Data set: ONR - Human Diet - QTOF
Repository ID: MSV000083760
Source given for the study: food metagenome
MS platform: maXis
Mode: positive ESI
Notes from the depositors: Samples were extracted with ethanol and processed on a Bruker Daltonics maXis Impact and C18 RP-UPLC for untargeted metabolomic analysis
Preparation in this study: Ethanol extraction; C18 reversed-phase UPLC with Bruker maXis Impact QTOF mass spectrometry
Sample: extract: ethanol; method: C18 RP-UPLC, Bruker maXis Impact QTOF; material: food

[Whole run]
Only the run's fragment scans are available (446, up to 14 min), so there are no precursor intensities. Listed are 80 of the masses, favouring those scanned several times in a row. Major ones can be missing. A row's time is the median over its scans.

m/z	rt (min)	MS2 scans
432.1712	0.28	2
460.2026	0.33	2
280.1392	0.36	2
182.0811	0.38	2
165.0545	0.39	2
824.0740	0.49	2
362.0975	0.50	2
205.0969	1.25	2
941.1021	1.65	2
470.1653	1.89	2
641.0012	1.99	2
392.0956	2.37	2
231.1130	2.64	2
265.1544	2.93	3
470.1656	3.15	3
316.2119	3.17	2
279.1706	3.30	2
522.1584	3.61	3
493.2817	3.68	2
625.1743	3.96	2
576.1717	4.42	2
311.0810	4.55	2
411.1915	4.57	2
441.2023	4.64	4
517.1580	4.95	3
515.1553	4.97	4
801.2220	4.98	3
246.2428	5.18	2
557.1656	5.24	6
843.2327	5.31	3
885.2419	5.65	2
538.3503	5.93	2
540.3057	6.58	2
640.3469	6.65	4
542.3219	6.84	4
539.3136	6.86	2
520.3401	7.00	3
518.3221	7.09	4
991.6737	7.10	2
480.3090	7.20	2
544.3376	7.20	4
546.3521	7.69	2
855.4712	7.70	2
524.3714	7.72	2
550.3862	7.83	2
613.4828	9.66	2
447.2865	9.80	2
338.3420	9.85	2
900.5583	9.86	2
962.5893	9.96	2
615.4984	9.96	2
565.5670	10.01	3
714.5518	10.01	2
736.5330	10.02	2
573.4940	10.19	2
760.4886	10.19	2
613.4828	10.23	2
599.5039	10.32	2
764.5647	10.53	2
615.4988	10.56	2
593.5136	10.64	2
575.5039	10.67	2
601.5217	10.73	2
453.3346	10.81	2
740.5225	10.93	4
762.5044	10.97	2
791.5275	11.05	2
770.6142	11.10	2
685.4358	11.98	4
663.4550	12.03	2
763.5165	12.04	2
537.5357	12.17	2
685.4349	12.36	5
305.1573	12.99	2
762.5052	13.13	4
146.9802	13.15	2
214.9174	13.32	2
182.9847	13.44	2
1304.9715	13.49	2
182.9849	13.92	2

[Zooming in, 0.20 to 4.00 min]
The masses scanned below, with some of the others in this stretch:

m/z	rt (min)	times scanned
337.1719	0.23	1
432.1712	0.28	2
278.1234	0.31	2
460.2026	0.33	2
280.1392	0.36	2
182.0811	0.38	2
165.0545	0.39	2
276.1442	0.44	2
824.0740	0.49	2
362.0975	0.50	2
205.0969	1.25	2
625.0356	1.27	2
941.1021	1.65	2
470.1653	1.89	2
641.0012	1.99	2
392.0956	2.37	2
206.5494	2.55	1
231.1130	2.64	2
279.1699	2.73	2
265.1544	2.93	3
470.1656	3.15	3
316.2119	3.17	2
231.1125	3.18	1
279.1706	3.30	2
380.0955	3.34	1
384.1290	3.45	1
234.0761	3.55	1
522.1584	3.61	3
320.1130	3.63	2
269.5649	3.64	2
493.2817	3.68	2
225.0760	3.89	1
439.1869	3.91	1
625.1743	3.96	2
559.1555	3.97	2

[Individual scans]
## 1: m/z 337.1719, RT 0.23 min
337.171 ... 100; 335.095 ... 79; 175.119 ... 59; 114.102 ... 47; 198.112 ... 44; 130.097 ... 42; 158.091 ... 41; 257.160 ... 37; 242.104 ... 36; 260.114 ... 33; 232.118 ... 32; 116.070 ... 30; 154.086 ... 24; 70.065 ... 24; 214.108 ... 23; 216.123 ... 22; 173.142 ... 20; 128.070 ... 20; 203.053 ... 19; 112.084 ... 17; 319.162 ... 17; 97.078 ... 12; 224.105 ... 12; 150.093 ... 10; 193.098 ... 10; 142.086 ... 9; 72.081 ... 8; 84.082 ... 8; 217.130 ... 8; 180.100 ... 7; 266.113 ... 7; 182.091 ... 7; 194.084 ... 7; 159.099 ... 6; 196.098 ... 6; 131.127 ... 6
C12H25N4O7+; most likely C12H24N4O7 as [M+H]+. No structure assigned. This scan alone may not settle the call. (p = 0.90).
Chance of each structure for C12H24N4O7 [M+H]+:
- N2-Fructopyranosylarginine, N=C(N)NCCCC(NCC1(O)OCC(O)C(O)C1O)C(=O)O: 0.14
- NC(N)=NCCCC(NC(C=O)C(O)C(O)C(O)CO)C(=O)O (in silico): 0.06
- NC(N)=NCCCC(NC1C(O)OC(CO)C(O)C1O)C(=O)O: 0.05
- NC(N)=NCCCC(NCC(=O)C(O)C(O)C(O)CO)C(=O)O: 0.05
- none of these: 0.70
Annotated peaks:
- 70.065 = C4H8N+
- 72.081 = C4H10N+
- 114.102 = C5H12N3+
- 116.070 = C5H10NO2+
- 128.070 = C6H10NO2+
- 130.097 = C5H12N3O+
- 142.086 = C7H12NO2+
- 154.086 = C8H12NO2+
- 175.119 = C6H15N4O2+
- 193.098 = C10H13N2O2+
- 196.098 = C10H14NO3+
- 198.112 = C10H16NO3+
- 203.053 = C6H9N3O5+•
- 214.108 = C10H16NO4+
- 216.123 = C10H18NO4+
- 217.130 = C8H17N4O3+
- 232.118 = C10H18NO5+
- 257.160 = C11H21N4O3+
- 260.114 = C11H18NO6+
- 266.113 = C12H16N3O4+
- 319.162 = C12H23N4O6+
- 337.171 = C12H25N4O7+ (precursor)

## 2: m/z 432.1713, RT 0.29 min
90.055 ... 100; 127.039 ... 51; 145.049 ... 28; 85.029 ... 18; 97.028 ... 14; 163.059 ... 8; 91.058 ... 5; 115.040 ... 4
Best ion formula, uncertain: C15H30NO13+. (p = 0.58).
Annotated peaks:
- 85.029 = C4H5O2+
- 97.028 = C5H5O2+
- 115.040 = C5H7O3+
- 127.039 = C6H7O3+
- 145.049 = C6H9O4+
- 163.059 = C6H11O5+

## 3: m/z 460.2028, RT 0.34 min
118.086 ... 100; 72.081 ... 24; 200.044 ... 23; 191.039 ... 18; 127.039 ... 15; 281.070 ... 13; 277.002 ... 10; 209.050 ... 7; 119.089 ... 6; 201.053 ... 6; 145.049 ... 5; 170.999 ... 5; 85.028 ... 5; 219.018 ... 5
Low-mass fragments fit 145.049 C6H9O4+, 127.039 C6H7O3+, 118.086 C5H12NO2+, 72.081 C4H10N+. Formula: undetermined. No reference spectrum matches.

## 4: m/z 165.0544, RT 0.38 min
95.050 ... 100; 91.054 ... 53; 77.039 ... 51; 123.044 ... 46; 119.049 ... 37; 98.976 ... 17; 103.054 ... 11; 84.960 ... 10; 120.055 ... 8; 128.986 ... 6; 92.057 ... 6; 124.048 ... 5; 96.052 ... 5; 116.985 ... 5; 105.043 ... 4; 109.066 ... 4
Best ion formula, uncertain: C9H9O3+. This scan alone may not settle the call. (p = 0.77).
Annotated peaks:
- 77.039 = C6H5+
- 91.054 = C7H7+
- 95.050 = C6H7O+
- 103.054 = C8H7+
- 109.066 = C7H9O+
- 119.049 = C8H7O+
- 123.044 = C7H7O2+

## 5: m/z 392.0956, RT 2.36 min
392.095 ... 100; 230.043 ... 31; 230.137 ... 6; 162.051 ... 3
Best ion formula, uncertain: C16H19NNaO9+. (p = 0.80).
Chance of each structure for C16H19NO9 [M+Na]+:
- O=C(O)CC1C(=O)Nc2ccc(OC3OC(CO)C(O)C(O)C3O)cc21: 0.22
- 7-hydroxy-2-oxindole-3-acetic acid beta-glucoside, O=C(O)CC1C(=O)Nc2c(OC3OC(CO)C(O)C(O)C3O)cccc21: 0.04
- O=C(O)C1=CC(O)c2cccc(OC3OC(CO)C(O)C(O)C3O)c2N1: 0.04
- none of these: 0.70
Annotated peaks:
- 230.043 = C10H9NNaO4+
- 392.095 = C16H19NNaO9+ (precursor)

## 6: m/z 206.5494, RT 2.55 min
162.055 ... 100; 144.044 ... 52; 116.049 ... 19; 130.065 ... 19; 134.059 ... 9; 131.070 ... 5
Formula: undetermined. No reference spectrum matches.

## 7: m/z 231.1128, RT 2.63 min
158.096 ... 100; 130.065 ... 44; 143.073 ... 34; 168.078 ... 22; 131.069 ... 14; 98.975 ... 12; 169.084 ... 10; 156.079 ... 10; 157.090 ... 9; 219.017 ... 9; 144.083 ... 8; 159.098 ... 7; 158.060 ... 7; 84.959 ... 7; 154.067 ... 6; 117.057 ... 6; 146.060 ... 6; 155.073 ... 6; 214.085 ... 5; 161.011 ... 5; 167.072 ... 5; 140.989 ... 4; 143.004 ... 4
[M+H]+ of C13H14N2O2, probably Tetrahydroharman-3-carboxylic acid, CC1NC(C(=O)O)Cc2c1[nH]c1ccccc21. This scan alone may not settle the call. (p = 0.80).
Chance of each structure for C13H14N2O2 [M+H]+:
- Tetrahydroharman-3-carboxylic acid, CC1NC(C(=O)O)Cc2c1[nH]c1ccccc21: 0.80
- none of these: 0.20
Annotated peaks:
- 130.065 = C9H8N+ indolylmethyl (quinolinium)
- 143.073 = C10H9N+•
- 146.060 = C9H8NO+
- 158.060 = C10H8NO+
- 158.096 = C11H12N+

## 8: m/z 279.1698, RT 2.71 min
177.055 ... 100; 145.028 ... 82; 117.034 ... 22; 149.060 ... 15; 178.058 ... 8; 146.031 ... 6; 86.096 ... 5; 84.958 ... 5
Tentatively Feruloylcadaverine, COc1cc(C=CC(=O)NCCCCCN)ccc1O or a related isomer (C15H22N2O3, [M+H]+). (p = 0.53).
Chance of each structure for C15H22N2O3 [M+H]+:
- Feruloylcadaverine, COc1cc(C=CC(=O)NCCCCCN)ccc1O: 0.42
- none of these: 0.58
Annotated peaks:
- 86.096 = C5H12N+
- 117.034 = C8H5O+
- 145.028 = C9H5O2+
- 149.060 = C9H9O2+
- 177.055 = C10H9O3+

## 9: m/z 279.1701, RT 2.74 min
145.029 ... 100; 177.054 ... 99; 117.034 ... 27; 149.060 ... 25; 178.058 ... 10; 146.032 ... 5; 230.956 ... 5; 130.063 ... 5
Tentatively Feruloylcadaverine, COc1cc(C=CC(=O)NCCCCCN)ccc1O or a related isomer (C15H22N2O3, [M+H]+). (p = 0.53). Class: Cinnamic acids and derivatives.
Chance of each structure for C15H22N2O3 [M+H]+:
- Feruloylcadaverine, COc1cc(C=CC(=O)NCCCCCN)ccc1O: 0.42
- none of these: 0.58
Annotated peaks:
- 117.034 = C8H5O+
- 145.029 = C9H5O2+
- 149.060 = C9H9O2+
- 177.054 = C10H9O3+

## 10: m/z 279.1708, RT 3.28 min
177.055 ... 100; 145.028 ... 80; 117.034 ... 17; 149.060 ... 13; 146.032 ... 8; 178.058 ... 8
Tentatively Feruloylcadaverine, COc1cc(C=CC(=O)NCCCCCN)ccc1O or a related isomer (C15H22N2O3, [M+H]+). (p = 0.53). Class: Cinnamic acids and derivatives.
Chance of each structure for C15H22N2O3 [M+H]+:
- Feruloylcadaverine, COc1cc(C=CC(=O)NCCCCCN)ccc1O: 0.42
- none of these: 0.58
Annotated peaks:
- 117.034 = C8H5O+
- 145.028 = C9H5O2+
- 149.060 = C9H9O2+
- 177.055 = C10H9O3+

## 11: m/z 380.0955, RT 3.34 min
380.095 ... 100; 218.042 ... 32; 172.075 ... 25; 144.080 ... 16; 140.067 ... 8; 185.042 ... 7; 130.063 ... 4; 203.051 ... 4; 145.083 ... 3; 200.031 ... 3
C15H19NNaO9+; most likely C15H19NO9 as [M+Na]+. No structure assigned. (p = 0.71).
Chance of each structure for C15H19NO9 [M+Na]+:
- cyclo-dopa 5-O-glucoside, O=C(O)C1Cc2cc(OC3OC(CO)C(O)C(O)C3O)c(O)cc2N1: 0.38
- none of these: 0.62
Annotated peaks:
- 130.063 = C7H9NNa+
- 140.067 = C5H11NNaO2+
- 144.080 = C10H10N+
- 172.075 = C11H10NO+
- 185.042 = C6H10NaO5+
- 200.031 = C9H7NNaO3+
- 218.042 = C9H9NNaO4+
- 380.095 = C15H19NNaO9+ (precursor)

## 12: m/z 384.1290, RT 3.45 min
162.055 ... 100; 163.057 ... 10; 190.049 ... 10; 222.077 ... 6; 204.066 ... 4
C17H22NO9+; most likely C17H21NO9 as [M+H]+. No structure assigned. (p = 0.73).
Annotated peaks:
- 162.055 = C9H8NO2+
- 204.066 = C11H10NO3+
- 222.077 = C11H12NO4+

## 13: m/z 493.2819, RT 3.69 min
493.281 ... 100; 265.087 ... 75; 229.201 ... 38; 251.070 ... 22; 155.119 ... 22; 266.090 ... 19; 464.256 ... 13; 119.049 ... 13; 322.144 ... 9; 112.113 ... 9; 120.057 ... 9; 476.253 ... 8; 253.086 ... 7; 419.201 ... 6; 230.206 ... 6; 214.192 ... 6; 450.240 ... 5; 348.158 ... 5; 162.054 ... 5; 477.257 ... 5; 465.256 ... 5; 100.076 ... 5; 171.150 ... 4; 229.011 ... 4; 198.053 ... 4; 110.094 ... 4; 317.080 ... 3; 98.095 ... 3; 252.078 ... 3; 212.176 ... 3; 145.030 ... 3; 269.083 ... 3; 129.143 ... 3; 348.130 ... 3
Tentatively O=C1C2c3cc(ccc3OC2c2ccc(O)cc2)C2CC(O)=NCCCN1CCCCNCCCN2 or a related isomer (C28H36N4O4, [M+H]+). (p = 0.51).
Chance of each structure for C28H36N4O4 [M+H]+:
- O=C1C2c3cc(ccc3OC2c2ccc(O)cc2)C2CC(O)=NCCCN1CCCCNCCCN2: 0.35
- O=C1CC2NCCCNCCCCN(CCCN1)C(=O)C=Cc1ccc(O)c(c1)Oc1ccc2cc1: 0.12
- O=C1CC2NCCCNCCCCN(CCCN1)C(=O)C1c3c(cccc32)OC1c1ccc(O)cc1: 0.11
- O=C1CC2NCCCCNCCCN(CCCN1)C(=O)C1c3cc2ccc3OC1c1ccc(O)cc1: 0.06
- none of these: 0.36
Annotated peaks:
- 100.076 = C5H10NO+
- 112.113 = C7H14N+
- 119.049 = C8H7O+
- 120.057 = C8H8O+•
- 171.150 = C9H19N2O+
- 212.176 = C11H22N3O+
- 214.192 = C11H24N3O+
- 229.201 = C11H25N4O+
- 251.070 = C16H11O3+
- 253.086 = C16H13O3+
- 265.087 = C17H13O3+
- 269.083 = C17H9N4+
- 322.144 = C20H20NO3+
- 450.240 = C26H32N3O4+
- 464.256 = C27H34N3O4+
- 476.253 = C28H34N3O4+
- 493.281 = C28H37N4O4+ (precursor)

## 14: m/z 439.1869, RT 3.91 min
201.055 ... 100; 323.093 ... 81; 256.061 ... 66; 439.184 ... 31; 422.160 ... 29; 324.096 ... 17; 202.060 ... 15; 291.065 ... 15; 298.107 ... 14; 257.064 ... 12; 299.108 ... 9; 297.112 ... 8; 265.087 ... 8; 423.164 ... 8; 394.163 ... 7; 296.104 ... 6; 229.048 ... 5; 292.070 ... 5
C24H27N2O6+; most likely C24H26N2O6 as [M+H]+. No structure assigned.

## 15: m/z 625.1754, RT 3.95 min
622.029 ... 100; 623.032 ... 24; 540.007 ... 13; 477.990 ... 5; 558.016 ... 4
Composition C28H33O16+; not identified further. Much of the strong signal is not assigned to this ion.

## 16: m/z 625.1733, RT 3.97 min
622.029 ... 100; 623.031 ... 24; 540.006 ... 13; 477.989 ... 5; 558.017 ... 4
Composition C28H33O16+; not identified further. Much of the strong signal is not assigned to this ion.

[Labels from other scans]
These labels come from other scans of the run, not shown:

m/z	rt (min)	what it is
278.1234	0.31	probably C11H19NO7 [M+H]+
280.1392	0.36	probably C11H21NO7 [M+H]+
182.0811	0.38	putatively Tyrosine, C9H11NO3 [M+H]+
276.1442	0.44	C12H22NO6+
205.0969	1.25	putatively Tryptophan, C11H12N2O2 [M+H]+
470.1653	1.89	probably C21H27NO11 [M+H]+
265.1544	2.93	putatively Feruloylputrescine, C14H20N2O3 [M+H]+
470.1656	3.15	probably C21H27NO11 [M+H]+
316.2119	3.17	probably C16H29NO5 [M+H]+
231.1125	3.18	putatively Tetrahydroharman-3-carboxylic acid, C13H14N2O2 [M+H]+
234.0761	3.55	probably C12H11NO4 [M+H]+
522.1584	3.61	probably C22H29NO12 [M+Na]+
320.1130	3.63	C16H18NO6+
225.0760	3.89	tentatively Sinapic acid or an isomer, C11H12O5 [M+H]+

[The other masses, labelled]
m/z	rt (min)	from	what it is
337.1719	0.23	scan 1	probably C12H24N4O7 [M+H]+
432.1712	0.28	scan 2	tentatively C15H30NO13+
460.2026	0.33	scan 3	unknown
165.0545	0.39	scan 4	tentatively C9H9O3+
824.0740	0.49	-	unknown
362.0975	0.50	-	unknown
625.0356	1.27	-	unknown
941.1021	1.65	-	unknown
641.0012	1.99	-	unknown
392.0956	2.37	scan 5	tentatively C16H19NNaO9+
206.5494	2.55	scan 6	unknown
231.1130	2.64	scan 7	likely Tetrahydroharman-3-carboxylic acid, C13H14N2O2 [M+H]+
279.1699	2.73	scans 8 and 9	tentatively Feruloylcadaverine or an isomer, C15H22N2O3 [M+H]+
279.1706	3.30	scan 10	tentatively Feruloylcadaverine or an isomer, C15H22N2O3 [M+H]+
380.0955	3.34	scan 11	probably C15H19NO9 [M+Na]+
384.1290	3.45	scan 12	probably C17H21NO9 [M+H]+
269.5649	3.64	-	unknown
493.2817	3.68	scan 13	tentatively O=C1C2c3cc(ccc3OC2c2ccc(O)cc2)C2CC(O)=NCCCN1CCCCNCCCN2 or an isomer, C28H36N4O4 [M+H]+
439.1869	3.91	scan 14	probably C24H26N2O6 [M+H]+
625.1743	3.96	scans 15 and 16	probably C28H33O16+ (the spectrum may be mixed)
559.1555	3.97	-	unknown